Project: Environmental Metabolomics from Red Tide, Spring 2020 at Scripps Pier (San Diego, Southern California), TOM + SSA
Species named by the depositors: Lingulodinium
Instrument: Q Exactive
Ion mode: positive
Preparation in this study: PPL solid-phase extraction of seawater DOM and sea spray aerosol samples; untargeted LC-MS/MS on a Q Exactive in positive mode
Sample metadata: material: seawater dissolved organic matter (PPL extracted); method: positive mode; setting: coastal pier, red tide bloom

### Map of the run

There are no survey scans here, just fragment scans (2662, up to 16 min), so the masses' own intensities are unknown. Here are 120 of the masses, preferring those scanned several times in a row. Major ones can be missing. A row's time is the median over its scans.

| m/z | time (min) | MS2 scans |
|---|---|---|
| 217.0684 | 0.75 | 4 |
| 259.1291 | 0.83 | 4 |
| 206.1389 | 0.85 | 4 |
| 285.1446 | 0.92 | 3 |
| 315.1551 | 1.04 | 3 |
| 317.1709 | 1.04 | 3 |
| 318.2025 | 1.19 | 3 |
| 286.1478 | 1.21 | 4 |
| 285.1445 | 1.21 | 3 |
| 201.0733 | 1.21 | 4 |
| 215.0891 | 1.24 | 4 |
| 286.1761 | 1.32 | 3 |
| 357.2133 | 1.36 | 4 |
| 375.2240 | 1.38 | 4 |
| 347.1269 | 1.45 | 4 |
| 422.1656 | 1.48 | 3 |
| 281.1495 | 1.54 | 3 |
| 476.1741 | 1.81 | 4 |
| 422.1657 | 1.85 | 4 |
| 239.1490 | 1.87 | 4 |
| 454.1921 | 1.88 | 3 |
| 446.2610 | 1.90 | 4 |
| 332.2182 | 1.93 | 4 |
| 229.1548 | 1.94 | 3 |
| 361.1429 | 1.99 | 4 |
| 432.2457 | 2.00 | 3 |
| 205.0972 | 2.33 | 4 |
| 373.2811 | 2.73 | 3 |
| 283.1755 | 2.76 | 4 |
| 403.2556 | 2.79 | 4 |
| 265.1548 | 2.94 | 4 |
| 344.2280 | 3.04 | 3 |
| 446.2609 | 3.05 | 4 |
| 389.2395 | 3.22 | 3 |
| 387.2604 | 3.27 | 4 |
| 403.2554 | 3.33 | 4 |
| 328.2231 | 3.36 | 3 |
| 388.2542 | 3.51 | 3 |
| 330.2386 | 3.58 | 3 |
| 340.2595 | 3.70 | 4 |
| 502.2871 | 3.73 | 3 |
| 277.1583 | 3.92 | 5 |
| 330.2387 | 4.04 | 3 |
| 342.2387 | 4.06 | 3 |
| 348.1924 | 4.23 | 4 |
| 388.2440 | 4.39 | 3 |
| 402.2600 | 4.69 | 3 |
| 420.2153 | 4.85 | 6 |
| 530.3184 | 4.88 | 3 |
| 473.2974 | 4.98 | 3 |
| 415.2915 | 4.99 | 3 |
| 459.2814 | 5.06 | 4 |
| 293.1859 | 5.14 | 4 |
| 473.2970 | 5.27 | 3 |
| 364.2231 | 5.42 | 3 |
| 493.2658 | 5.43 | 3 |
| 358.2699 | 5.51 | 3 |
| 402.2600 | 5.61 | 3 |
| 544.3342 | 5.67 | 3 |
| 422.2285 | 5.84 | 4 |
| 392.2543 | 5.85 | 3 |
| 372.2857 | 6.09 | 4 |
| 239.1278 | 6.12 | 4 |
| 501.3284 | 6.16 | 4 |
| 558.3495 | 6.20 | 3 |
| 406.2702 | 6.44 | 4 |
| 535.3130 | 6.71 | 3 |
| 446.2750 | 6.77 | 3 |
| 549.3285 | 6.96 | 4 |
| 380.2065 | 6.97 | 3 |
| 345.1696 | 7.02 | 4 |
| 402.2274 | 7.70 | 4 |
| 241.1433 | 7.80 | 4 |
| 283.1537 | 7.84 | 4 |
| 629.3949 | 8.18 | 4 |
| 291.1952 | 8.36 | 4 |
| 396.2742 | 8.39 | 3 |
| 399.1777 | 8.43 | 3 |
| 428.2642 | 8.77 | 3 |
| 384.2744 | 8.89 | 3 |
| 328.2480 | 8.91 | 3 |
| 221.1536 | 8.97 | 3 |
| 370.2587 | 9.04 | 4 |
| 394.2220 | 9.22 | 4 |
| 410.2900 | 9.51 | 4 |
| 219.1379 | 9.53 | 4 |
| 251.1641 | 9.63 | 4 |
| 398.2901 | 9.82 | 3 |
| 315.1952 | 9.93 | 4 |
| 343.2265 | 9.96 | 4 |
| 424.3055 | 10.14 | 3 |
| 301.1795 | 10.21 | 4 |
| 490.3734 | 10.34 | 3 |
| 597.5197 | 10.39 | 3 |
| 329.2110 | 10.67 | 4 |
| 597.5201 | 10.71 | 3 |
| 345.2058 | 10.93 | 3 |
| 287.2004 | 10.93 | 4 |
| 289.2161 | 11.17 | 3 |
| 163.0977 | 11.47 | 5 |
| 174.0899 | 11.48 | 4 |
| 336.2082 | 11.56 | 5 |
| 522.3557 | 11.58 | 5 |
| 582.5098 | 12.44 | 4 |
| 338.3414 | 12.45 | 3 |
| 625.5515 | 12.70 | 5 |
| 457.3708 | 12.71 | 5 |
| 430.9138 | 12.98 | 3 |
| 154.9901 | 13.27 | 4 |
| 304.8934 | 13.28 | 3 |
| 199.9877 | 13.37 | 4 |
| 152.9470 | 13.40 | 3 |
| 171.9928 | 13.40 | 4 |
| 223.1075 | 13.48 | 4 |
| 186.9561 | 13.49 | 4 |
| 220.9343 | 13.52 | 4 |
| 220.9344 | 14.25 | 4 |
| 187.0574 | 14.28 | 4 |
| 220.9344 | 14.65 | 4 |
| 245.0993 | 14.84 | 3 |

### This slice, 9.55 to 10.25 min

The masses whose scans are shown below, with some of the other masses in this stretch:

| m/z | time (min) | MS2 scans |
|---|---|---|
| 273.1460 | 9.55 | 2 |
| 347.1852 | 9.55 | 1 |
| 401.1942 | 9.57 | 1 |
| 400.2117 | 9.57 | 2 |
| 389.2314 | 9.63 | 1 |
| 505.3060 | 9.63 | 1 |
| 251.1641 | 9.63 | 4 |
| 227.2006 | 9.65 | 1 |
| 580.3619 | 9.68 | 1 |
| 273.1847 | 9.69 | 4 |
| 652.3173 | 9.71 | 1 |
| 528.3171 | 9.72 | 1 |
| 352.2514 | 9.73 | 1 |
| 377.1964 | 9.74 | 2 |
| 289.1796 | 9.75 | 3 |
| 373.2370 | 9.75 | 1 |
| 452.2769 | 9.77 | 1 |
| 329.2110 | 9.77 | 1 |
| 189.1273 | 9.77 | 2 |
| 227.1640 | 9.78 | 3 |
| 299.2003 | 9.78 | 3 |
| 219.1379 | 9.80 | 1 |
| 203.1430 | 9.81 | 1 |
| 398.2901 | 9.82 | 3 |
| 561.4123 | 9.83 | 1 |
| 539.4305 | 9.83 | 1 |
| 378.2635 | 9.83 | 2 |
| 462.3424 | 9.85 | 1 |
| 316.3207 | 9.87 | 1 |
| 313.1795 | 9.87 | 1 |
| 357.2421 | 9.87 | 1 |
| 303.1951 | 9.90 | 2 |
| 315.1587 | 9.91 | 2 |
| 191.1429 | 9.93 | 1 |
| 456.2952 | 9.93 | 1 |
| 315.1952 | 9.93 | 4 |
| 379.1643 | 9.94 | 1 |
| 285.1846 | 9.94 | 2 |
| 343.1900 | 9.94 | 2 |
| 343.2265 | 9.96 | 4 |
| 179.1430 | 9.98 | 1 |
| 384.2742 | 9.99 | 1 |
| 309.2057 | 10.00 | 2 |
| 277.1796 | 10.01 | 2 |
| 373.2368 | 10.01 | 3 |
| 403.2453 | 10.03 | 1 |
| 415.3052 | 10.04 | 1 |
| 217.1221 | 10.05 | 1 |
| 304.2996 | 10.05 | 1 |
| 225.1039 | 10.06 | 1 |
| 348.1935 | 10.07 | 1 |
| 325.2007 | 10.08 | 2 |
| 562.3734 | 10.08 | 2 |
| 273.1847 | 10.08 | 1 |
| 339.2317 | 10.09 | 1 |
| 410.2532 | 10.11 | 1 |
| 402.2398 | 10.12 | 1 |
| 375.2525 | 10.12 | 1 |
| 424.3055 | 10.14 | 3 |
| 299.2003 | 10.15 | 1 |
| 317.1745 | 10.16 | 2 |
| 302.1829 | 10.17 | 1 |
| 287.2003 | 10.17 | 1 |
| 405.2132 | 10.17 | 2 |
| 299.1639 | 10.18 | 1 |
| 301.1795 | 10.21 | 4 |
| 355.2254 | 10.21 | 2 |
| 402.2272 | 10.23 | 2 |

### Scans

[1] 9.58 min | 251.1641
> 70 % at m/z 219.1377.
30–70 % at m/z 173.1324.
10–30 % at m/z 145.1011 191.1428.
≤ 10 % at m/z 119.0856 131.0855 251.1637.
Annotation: Likely formula C15H22O3 ([M+H]+, ion C15H23O3+). Estimated probability 0.96.
Structure candidates for C15H22O3 [M+H]+, most likely first: C=C1C2CCC(C)(C)C1CCC(=O)C2C(=O)OC, p=6% | 3-(2-adamantyl)-2-(methoxymethyl)prop-2-enoic acid, COCC(=CC1C2CC3CC(C2)CC1C3)C(=O)O, p=4% | something else, p=90%
Fragment ions: 251.1637: precursor | 219.1377: C14H19O2+ | 191.1428: C13H19O+ | 173.1324: C13H17+ | 145.1011: C11H13+ | 131.0855: C10H11+

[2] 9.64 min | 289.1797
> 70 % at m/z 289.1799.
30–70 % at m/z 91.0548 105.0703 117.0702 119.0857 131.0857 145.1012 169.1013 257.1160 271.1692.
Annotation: The ion is C18H25O3+. Estimated probability 1.00.
Structure candidates for C18H24O3 [M+H]+, most likely first: CCC1OC(=O)CCCCC=CCC#CC2C1CC1OC12, p=7% | CCC=CCC1C(=O)C=CC1C=C=CCCCCC(=O)O, p=7% | something else, p=86%
Fragment ions: 289.1799: precursor | 271.1692: C18H23O2+ | 169.1013: C13H13+ | 145.1012: C11H13+ | 131.0857: C10H11+ | 119.0857: C9H11+ | 117.0702: C9H9+ | 105.0703: C8H9+ | 91.0548: C7H7+

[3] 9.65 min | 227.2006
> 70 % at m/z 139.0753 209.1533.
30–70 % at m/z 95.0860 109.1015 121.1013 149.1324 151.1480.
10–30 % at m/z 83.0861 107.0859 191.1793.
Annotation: Likely formula C14H26O2 ([M+H]+, ion C14H27O2+). Estimated probability 0.94.
Fragment ions: 191.1793: C14H23+ | 151.1480: C11H19+ | 149.1324: C11H17+ | 121.1013: C9H13+ | 109.1015: C8H13+ | 107.0859: C8H11+ | 95.0860: C7H11+ | 83.0861: C6H11+

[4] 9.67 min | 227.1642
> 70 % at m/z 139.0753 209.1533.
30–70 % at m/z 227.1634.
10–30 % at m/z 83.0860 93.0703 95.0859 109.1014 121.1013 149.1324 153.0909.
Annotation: The ion is C13H23O3+. Estimated probability 1.00.
Fragment ions: 227.1634: precursor | 209.1533: C13H21O2+ | 153.0909: C9H13O2+ | 149.1324: C11H17+ | 139.0753: C8H11O2+ | 121.1013: C9H13+ | 109.1014: C8H13+ | 95.0859: C7H11+ | 93.0703: C7H9+ | 83.0860: C6H11+

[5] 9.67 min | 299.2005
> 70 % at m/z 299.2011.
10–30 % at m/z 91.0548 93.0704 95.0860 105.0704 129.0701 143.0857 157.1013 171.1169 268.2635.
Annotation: The ion is C20H27O2+. Estimated probability 1.00.
Fragment ions: 299.2011: precursor | 171.1169: C13H15+ | 157.1013: C12H13+ | 143.0857: C11H11+ | 129.0701: C10H9+ | 105.0704: C8H9+ | 95.0860: C7H11+ | 93.0704: C7H9+ | 91.0548: C7H7+

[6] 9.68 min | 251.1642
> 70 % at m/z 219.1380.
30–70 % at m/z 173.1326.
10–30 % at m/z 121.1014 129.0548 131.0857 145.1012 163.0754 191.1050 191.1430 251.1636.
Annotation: Likely formula C15H22O3 ([M+H]+, ion C15H23O3+). Estimated probability 0.96.
Fragment ions: 251.1636: precursor | 219.1380: C14H19O2+ | 191.1430: C13H19O+ | 173.1326: C13H17+ | 163.0754: C10H11O2+ | 145.1012: C11H13+ | 131.0857: C10H11+ | 129.0548: C6H9O3+ | 121.1014: C9H13+

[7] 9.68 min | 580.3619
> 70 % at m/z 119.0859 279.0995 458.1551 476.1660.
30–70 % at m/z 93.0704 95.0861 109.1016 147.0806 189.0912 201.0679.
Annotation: By mass alone: 119.0859 C9H11+, 109.1016 C8H13+, 95.0861 C7H11+, 93.0704 C7H9+.

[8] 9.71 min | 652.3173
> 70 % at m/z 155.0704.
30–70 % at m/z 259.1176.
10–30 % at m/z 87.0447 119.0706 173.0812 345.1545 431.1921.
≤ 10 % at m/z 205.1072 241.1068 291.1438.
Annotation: Likely formula C29H46O15 ([M+NH4]+, ion C29H50NO15+). Estimated probability 0.89.
Structure candidates for C29H46O15 [M+NH4]+, most likely first: COC(=O)CC(C)OC(=O)CC(C)OC(=O)CC(C)OC(=O)CC(C)OC(=O)CC(C)OC(=O)CC(C)OC(=O)CC(C)O (in silico), p=15% | something else, p=85%
Fragment ions: 431.1921: C20H31O10+ | 345.1545: C16H25O8+ | 291.1438: C13H23O7+ | 259.1176: C12H19O6+ | 241.1068: C12H17O5+ | 205.1072: C9H17O5+ | 173.0812: C8H13O4+ | 155.0704: C8H11O3+ | 119.0706: C5H11O3+ | 87.0447: C4H7O2+

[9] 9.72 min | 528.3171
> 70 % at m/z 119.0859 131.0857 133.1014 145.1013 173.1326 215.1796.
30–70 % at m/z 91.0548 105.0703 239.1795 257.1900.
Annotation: Best ion formula, uncertain: C27H46NO9+. Estimated probability 0.60.
Fragment ions: 257.1900: C18H25O+ | 239.1795: C18H23+ | 215.1796: C16H23+ | 173.1326: C13H17+ | 145.1013: C11H13+ | 133.1014: C10H13+ | 131.0857: C10H11+ | 119.0859: C9H11+ | 105.0703: C8H9+ | 91.0548: C7H7+

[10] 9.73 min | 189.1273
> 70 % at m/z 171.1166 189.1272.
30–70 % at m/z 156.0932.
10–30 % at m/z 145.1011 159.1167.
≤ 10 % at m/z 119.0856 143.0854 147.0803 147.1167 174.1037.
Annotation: The ion is C13H17O+. Estimated probability 1.00.
Fragment ions: 189.1272: precursor | 171.1166: C13H15+ | 159.1167: C12H15+ | 156.0932: C12H12+• | 147.1167: C11H15+ | 147.0803: C10H11O+ | 145.1011: C11H13+ | 143.0854: C11H11+ | 119.0856: C9H11+

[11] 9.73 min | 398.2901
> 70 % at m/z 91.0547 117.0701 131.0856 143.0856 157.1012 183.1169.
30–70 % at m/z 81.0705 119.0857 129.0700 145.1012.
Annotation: The ion is C22H40NO5+. Estimated probability 1.00.
Fragment ions: 183.1169: C14H15+ | 157.1012: C12H13+ | 145.1012: C11H13+ | 143.0856: C11H11+ | 131.0856: C10H11+ | 129.0700: C10H9+ | 119.0857: C9H11+ | 117.0701: C9H9+ | 91.0547: C7H7+ | 81.0705: C6H9+

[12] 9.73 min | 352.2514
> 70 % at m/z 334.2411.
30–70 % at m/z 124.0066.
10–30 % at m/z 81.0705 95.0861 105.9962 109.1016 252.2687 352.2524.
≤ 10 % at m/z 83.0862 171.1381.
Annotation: Likely formula C17H37NO4S ([M+H]+, ion C17H38NO4S+). Estimated probability 0.96.
Fragment ions: 352.2524: precursor | 334.2411: C17H36NO3S+ | 252.2687: C17H34N+ | 171.1381: C10H19O2+ | 124.0066: C2H6NO3S+ | 109.1016: C8H13+ | 105.9962: C2H4NO2S+ | 95.0861: C7H11+ | 83.0862: C6H11+ | 81.0705: C6H9+

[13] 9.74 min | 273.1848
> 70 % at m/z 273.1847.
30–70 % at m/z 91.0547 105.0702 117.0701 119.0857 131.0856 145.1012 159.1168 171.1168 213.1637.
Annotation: The ion is C18H25O2+. Estimated probability 1.00.
Fragment ions: 273.1847: precursor | 213.1637: C16H21+ | 171.1168: C13H15+ | 159.1168: C12H15+ | 145.1012: C11H13+ | 131.0856: C10H11+ | 119.0857: C9H11+ | 117.0701: C9H9+ | 105.0702: C8H9+ | 91.0547: C7H7+

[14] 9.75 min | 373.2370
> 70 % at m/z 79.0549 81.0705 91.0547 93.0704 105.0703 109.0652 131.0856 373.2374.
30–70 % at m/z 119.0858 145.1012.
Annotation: Level 3: C23H32O4 | [M+H]+ | Prorenoate or isomer | CC12CCC(=O)C=C1C1CC1C1C2CCC2(C)C1CCC2(O)CCC(=O)O.
Fragment ions: 373.2374: precursor | 145.1012: C11H13+ | 131.0856: C10H11+ | 119.0858: C9H11+ | 109.0652: C7H9O+ | 105.0703: C8H9+ | 93.0704: C7H9+ | 91.0547: C7H7+ | 81.0705: C6H9+ | 79.0549: C6H7+

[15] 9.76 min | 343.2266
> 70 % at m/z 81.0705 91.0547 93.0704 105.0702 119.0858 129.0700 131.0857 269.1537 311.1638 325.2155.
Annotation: The ion is C22H31O3+. Estimated probability 1.00.
Fragment ions: 325.2155: C22H29O2+ | 269.1537: C18H21O2+ | 131.0857: C10H11+ | 129.0700: C10H9+ | 119.0858: C9H11+ | 105.0702: C8H9+ | 93.0704: C7H9+ | 91.0547: C7H7+ | 81.0705: C6H9+

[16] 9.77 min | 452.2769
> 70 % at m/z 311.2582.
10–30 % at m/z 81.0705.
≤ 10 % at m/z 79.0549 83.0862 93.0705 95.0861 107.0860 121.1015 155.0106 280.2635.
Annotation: Lipid: LPE 16:1 (C21H42NO7P, [M+H]+). Double-bond position and branching are not determined.
Fragment ions: 311.2582: C19H35O3+ | 280.2635: C18H34NO+ | 155.0106: C3H8O5P+ | 121.1015: C9H13+ | 107.0860: C8H11+ | 95.0861: C7H11+ | 93.0705: C7H9+ | 83.0862: C6H11+ | 81.0705: C6H9+ | 79.0549: C6H7+

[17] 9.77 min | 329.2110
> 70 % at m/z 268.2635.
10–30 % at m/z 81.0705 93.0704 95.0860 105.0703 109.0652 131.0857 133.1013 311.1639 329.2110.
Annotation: Likely formula C21H28O3 ([M+H]+, ion C21H29O3+). Estimated probability 0.81.
Fragment ions: 329.2110: precursor | 133.1013: C10H13+ | 131.0857: C10H11+ | 109.0652: C7H9O+ | 105.0703: C8H9+ | 95.0860: C7H11+ | 93.0704: C7H9+ | 81.0705: C6H9+

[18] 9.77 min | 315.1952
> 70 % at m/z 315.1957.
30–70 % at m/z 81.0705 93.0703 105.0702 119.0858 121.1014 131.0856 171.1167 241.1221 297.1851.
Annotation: The ion is C20H27O3+. Estimated probability 1.00.
Fragment ions: 315.1957: precursor | 297.1851: C20H25O2+ | 241.1221: C16H17O2+ | 171.1167: C13H15+ | 131.0856: C10H11+ | 121.1014: C9H13+ | 119.0858: C9H11+ | 105.0702: C8H9+ | 93.0703: C7H9+ | 81.0705: C6H9+

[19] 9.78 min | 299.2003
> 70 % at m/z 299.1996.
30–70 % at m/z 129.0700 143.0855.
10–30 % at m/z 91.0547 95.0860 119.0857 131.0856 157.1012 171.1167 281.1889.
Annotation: The ion is C20H27O2+. Estimated probability 1.00.
Fragment ions: 299.1996: precursor | 171.1167: C13H15+ | 157.1012: C12H13+ | 143.0855: C11H11+ | 131.0856: C10H11+ | 129.0700: C10H9+ | 119.0857: C9H11+ | 95.0860: C7H11+ | 91.0547: C7H7+

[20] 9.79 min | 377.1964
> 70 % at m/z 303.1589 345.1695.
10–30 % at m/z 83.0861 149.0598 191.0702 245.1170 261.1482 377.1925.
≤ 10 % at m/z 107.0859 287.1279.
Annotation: Likely formula C21H28O6 ([M+H]+, ion C21H29O6+). Estimated probability 0.84.
Fragment ions: 377.1925: precursor | 345.1695: C20H25O5+ | 303.1589: C18H23O4+ | 287.1279: C17H19O4+ | 261.1482: C16H21O3+ | 245.1170: C15H17O3+ | 191.0702: C11H11O3+ | 149.0598: C9H9O2+ | 107.0859: C8H11+ | 83.0861: C6H11+

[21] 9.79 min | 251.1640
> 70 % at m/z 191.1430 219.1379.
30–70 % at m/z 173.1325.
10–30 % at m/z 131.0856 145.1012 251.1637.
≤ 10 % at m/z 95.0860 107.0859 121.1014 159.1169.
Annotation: Likely formula C15H22O3 ([M+H]+, ion C15H23O3+). Estimated probability 0.90.
Structure candidates for C15H22O3 [M+H]+, most likely first: C=C1C2CCC(C)(C)C1CCC(=O)C2C(=O)OC, p=6% | 3-(2-adamantyl)-2-(methoxymethyl)prop-2-enoic acid, COCC(=CC1C2CC3CC(C2)CC1C3)C(=O)O, p=4% | something else, p=90%
Fragment ions: 251.1637: precursor | 219.1379: C14H19O2+ | 191.1430: C13H19O+ | 173.1325: C13H17+ | 159.1169: C12H15+ | 145.1012: C11H13+ | 131.0856: C10H11+ | 121.1014: C9H13+ | 107.0859: C8H11+ | 95.0860: C7H11+

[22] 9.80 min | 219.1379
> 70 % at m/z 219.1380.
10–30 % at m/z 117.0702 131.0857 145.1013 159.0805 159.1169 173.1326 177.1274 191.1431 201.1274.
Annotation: The ion is C14H19O2+. Estimated probability 1.00.
Fragment ions: 219.1380: precursor | 201.1274: C14H17O+ | 191.1431: C13H19O+ | 177.1274: C12H17O+ | 173.1326: C13H17+ | 159.1169: C12H15+ | 159.0805: C11H11O+ | 145.1013: C11H13+ | 131.0857: C10H11+ | 117.0702: C9H9+

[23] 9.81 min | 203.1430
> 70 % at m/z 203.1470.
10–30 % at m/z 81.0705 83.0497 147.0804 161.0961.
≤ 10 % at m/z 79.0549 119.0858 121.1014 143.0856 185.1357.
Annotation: Neutral losses: C3H6 to 161.0961, C4H8 to 147.0804. Ranked ion formulas (unconfirmed): C14H19O+ 0.94. Assuming C14H19O+: assigned product ions: 161.0961 C11H13O+, 147.0804 C10H11O+, 143.0856 C11H11+, 121.1014 C9H13+, 119.0858 C9H11+, 83.0497 C5H7O+, 81.0705 C6H9+, 79.0549 C6H7+.

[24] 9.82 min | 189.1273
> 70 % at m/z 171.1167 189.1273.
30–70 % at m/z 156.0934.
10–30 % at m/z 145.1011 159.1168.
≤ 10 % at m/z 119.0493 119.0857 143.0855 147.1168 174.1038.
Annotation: The ion is C13H17O+. Estimated probability 1.00.
Fragment ions: 189.1273: precursor | 171.1167: C13H15+ | 159.1168: C12H15+ | 156.0934: C12H12+• | 147.1168: C11H15+ | 145.1011: C11H13+ | 143.0855: C11H11+ | 119.0857: C9H11+ | 119.0493: C8H7O+

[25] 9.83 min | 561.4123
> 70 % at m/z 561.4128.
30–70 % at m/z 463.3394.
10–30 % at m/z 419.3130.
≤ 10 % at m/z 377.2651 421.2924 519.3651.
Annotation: Best ion formula, uncertain: C32H58NaO6+. Estimated probability 0.53.
Fragment ions: 561.4128: precursor | 519.3651: C29H52NaO6+ | 463.3394: C26H48NaO5+ | 421.2924: C23H42NaO5+ | 419.3130: C24H44NaO4+

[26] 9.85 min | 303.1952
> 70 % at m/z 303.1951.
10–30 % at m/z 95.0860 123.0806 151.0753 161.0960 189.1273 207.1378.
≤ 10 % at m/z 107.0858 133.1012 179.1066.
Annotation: The ion is C19H27O3+. Estimated probability 1.00.
Fragment ions: 303.1951: precursor | 207.1378: C13H19O2+ | 189.1273: C13H17O+ | 179.1066: C11H15O2+ | 161.0960: C11H13O+ | 151.0753: C9H11O2+ | 133.1012: C10H13+ | 123.0806: C8H11O+ | 107.0858: C8H11+ | 95.0860: C7H11+

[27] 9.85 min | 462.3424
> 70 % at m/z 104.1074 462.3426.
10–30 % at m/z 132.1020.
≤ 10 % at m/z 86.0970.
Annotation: [M+H]+ of C24H47NO7; a weak lead is LDGCC 14:0, CCCCCCCCCCCCCC(=O)OCC(O)COC(OCC[N+](C)(C)C)C(=O)[O-] or something close to it. Estimated probability 0.62.
Fragment ions: 462.3426: precursor | 132.1020: C6H14NO2+ | 104.1074: C5H14NO+

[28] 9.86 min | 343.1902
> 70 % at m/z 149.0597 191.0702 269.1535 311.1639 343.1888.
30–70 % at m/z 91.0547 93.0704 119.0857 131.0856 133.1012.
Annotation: The ion is C21H27O4+. Estimated probability 1.00.
Fragment ions: 343.1888: precursor | 311.1639: C20H23O3+ | 269.1535: C18H21O2+ | 191.0702: C11H11O3+ | 149.0597: C9H9O2+ | 133.1012: C10H13+ | 131.0856: C10H11+ | 119.0857: C9H11+ | 93.0704: C7H9+ | 91.0547: C7H7+

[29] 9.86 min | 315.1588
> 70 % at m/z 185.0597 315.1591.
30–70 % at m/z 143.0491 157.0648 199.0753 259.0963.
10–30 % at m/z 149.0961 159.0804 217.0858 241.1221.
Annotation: The ion is C19H23O4+. Estimated probability 0.99.
Fragment ions: 315.1591: precursor | 259.0963: C15H15O4+ | 241.1221: C16H17O2+ | 217.0858: C13H13O3+ | 199.0753: C13H11O2+ | 185.0597: C12H9O2+ | 159.0804: C11H11O+ | 157.0648: C11H9O+ | 149.0961: C10H13O+ | 143.0491: C10H7O+

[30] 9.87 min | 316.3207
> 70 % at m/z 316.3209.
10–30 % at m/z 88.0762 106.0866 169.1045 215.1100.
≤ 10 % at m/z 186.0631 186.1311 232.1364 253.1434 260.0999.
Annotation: Best ion formula, uncertain: C19H42NO2+.

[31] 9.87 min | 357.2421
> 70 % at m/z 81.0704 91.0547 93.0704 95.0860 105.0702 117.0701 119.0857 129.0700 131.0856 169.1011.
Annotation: The ion is C23H33O3+. Estimated probability 1.00.
Fragment ions: 169.1011: C13H13+ | 131.0856: C10H11+ | 129.0700: C10H9+ | 119.0857: C9H11+ | 117.0701: C9H9+ | 105.0702: C8H9+ | 95.0860: C7H11+ | 93.0704: C7H9+ | 91.0547: C7H7+ | 81.0704: C6H9+

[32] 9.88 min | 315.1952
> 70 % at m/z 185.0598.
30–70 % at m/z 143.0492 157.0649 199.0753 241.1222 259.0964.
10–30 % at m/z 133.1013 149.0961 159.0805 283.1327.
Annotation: The ion is C20H27O3+. Estimated probability 0.99.
Fragment ions: 241.1222: C16H17O2+ | 199.0753: C13H11O2+ | 185.0598: C12H9O2+ | 159.0805: C11H11O+ | 157.0649: C11H9O+ | 149.0961: C10H13O+ | 143.0492: C10H7O+ | 133.1013: C10H13+

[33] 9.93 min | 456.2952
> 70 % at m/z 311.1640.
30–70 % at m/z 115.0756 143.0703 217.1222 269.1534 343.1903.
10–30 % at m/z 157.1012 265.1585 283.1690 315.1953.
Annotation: By mass alone: 157.1012 C12H13+, 143.0703 C7H11O3+, 115.0756 C6H11O2+.

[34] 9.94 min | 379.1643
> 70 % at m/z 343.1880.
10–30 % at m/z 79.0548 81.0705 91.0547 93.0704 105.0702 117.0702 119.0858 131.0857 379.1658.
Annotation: Neutral losses: HCl to 343.1880. By mass alone: 131.0857 C10H11+, 119.0858 C9H11+, 117.0702 C9H9+, 105.0702 C8H9+, 93.0704 C7H9+, 91.0547 C7H7+, 81.0705 C6H9+, 79.0548 C6H7+. Possible markers: 91.0547 (benzyl or tropylium).

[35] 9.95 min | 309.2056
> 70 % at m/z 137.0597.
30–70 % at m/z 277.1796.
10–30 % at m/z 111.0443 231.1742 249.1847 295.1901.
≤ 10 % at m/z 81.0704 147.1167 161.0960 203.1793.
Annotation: Likely formula C18H28O4 ([M+H]+, ion C18H29O4+). Estimated probability 0.80.
Fragment ions: 295.1901: C17H27O4+ | 277.1796: C17H25O3+ | 249.1847: C16H25O2+ | 231.1742: C16H23O+ | 203.1793: C15H23+ | 161.0960: C11H13O+ | 147.1167: C11H15+ | 137.0597: C8H9O2+ | 111.0443: C6H7O2+ | 81.0704: C6H9+

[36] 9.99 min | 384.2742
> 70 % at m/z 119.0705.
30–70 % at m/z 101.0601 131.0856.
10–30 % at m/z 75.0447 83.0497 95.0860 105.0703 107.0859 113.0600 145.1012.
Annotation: Likely formula C21H34O5 ([M+NH4]+, ion C21H38NO5+). Estimated probability 0.85.
Fragment ions: 145.1012: C11H13+ | 131.0856: C10H11+ | 119.0705: C5H11O3+ | 113.0600: C6H9O2+ | 107.0859: C8H11+ | 105.0703: C8H9+ | 101.0601: C5H9O2+ | 95.0860: C7H11+ | 83.0497: C5H7O+ | 75.0447: C3H7O2+

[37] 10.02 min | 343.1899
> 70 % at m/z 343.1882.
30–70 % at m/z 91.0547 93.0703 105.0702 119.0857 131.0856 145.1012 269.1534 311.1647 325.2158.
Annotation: Neutral losses: CH4O to 311.1647. By mass alone: 145.1012 C11H13+, 131.0856 C10H11+, 119.0857 C9H11+, 105.0702 C8H9+, 93.0703 C7H9+, 91.0547 C7H7+. Possible markers: 91.0547 (benzyl or tropylium).

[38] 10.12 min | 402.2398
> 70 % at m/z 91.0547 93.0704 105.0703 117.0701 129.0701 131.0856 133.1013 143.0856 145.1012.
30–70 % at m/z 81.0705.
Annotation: Best ion formula, uncertain: C21H37ClNO4+. Estimated probability 0.64.
Fragment ions: 145.1012: C11H13+ | 143.0856: C11H11+ | 133.1013: C10H13+ | 131.0856: C10H11+ | 129.0701: C10H9+ | 117.0701: C9H9+ | 105.0703: C8H9+ | 93.0704: C7H9+ | 91.0547: C7H7+ | 81.0705: C6H9+

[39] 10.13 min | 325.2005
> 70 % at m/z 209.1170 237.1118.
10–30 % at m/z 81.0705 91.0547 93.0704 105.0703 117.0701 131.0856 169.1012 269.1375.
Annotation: Best ion formula, uncertain: C18H29O5+. Estimated probability 0.63.
Structure candidates for C18H28O5 [M+H]+, most likely first: CC1C=CC2=CCCC(O)C2C1CCC(O)CC(O)CC(=O)O, p=20% | CC(=O)OCC12C(OC(C)=O)CCC(C)(C)C1CCCC21CO1, p=3% | something else, p=77%
Fragment ions: 237.1118: C13H17O4+ | 209.1170: C12H17O3+ | 169.1012: C13H13+ | 131.0856: C10H11+ | 117.0701: C9H9+ | 105.0703: C8H9+ | 93.0704: C7H9+ | 91.0547: C7H7+ | 81.0705: C6H9+

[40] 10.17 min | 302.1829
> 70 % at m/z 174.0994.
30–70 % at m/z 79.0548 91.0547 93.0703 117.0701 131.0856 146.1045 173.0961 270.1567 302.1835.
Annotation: The ion is C19H25O3+. The selected precursor is its M+1 isotope peak.

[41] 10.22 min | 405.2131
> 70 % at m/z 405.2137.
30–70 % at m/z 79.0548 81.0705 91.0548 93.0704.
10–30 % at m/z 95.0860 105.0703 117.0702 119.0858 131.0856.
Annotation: By mass alone: 131.0856 C10H11+, 119.0858 C9H11+, 117.0702 C9H9+, 105.0703 C8H9+, 95.0860 C7H11+, 93.0704 C7H9+, 91.0548 C7H7+, 81.0705 C6H9+, 79.0548 C6H7+. Possible markers: 91.0548 (benzyl or tropylium). Ranked ion formulas (unconfirmed): C20H29N4O5+ 0.32; C19H33O9+ 0.23.

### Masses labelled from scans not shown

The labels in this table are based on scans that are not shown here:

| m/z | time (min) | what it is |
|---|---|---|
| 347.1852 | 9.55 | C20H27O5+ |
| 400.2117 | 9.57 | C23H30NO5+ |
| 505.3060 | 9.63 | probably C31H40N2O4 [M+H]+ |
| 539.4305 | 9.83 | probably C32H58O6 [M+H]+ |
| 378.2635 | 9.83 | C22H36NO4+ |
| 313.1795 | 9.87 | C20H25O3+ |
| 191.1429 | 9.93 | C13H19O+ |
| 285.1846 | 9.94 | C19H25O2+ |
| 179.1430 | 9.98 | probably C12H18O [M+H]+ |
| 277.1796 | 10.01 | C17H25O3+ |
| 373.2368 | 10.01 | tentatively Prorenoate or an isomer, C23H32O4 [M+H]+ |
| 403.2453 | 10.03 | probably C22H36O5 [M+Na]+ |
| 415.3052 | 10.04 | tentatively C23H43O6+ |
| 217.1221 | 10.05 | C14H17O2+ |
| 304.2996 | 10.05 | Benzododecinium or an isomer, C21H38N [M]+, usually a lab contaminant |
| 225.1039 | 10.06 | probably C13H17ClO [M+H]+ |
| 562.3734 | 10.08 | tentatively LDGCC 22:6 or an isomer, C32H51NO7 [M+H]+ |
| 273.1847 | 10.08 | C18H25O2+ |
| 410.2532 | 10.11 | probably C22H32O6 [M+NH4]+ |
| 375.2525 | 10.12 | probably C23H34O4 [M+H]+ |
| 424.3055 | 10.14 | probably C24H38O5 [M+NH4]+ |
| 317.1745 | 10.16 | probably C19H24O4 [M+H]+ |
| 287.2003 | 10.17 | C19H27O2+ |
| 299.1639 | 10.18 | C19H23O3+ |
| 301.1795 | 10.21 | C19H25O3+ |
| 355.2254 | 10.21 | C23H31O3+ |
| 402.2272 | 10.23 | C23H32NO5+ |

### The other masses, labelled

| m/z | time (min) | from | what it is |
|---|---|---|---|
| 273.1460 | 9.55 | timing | probably [M+Na]+ of the molecule that gives 251.1641 (C15H22O3) |
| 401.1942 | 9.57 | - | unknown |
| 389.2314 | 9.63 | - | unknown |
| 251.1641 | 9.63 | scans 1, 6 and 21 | probably C15H22O3 [M+H]+ |
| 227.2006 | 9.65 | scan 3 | probably C14H26O2 [M+H]+ |
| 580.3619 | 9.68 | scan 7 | unknown |
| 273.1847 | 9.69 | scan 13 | C18H25O2+ |
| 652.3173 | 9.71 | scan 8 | probably C29H46O15 [M+NH4]+ |
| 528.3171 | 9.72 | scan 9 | tentatively C27H46NO9+ |
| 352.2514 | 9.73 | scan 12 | probably C17H37NO4S [M+H]+ |
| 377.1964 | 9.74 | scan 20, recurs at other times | probably C21H28O6 [M+H]+ (perhaps background, or a peak's tail) |
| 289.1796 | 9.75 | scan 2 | C18H25O3+ |
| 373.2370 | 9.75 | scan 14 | tentatively Prorenoate or an isomer, C23H32O4 [M+H]+ |
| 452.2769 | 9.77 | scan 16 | LPE 16:1, C21H42NO7P [M+H]+ |
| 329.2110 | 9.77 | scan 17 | probably C21H28O3 [M+H]+ |
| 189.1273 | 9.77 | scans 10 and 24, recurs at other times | C13H17O+ (perhaps background, or a peak's tail) |
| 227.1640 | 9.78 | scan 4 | C13H23O3+ |
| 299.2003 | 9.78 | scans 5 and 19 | C20H27O2+ |
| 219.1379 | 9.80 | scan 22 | C14H19O2+ |
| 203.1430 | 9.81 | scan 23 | unknown |
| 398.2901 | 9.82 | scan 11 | C22H40NO5+ |
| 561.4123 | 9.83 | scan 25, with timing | probably [M+Na]+ of the molecule that gives 539.4305 (C32H58O6) |
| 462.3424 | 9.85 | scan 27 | tentatively LDGCC 14:0 or an isomer, C24H47NO7 [M+H]+ |
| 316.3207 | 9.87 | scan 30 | tentatively C19H42NO2+ |
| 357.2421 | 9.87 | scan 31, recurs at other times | C23H33O3+ (perhaps background, or a peak's tail) |
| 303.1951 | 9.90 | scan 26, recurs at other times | C19H27O3+ (perhaps background, or a peak's tail) |
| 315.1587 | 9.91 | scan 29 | C19H23O4+ |
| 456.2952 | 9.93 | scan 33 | unknown |
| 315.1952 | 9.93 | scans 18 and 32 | C20H27O3+ |
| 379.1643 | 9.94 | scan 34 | unknown |
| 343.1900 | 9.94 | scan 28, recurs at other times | C21H27O4+ (perhaps background, or a peak's tail) |
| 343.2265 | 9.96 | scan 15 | C22H31O3+ |
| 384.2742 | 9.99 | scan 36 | probably C21H34O5 [M+NH4]+ |
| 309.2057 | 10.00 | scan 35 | probably C18H28O4 [M+H]+ |
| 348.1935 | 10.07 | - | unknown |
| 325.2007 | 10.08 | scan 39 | tentatively C18H29O5+ |
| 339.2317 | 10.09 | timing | probably [M+H-2H2O]+ of the molecule that gives 375.2525 (C23H34O4) |
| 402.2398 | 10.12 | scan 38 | tentatively C21H37ClNO4+ |
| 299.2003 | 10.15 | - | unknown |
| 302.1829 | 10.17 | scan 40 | perhaps an isotope peak of C19H25O3+ |
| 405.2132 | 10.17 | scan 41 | unknown |

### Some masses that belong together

- At 9.63 min, 2 masses probably come from one molecule, C15H22O3: 251.1641 [M+H]+ and 273.1460 [M+Na]+.
- At 9.83 min, 2 masses probably come from one molecule, C32H58O6: 539.4305 [M+H]+ and 561.4123 [M+Na]+.
- At 10.12 min, 2 masses probably come from one molecule, C23H34O4: 375.2525 [M+H]+ and 339.2317 [M+H-2H2O]+.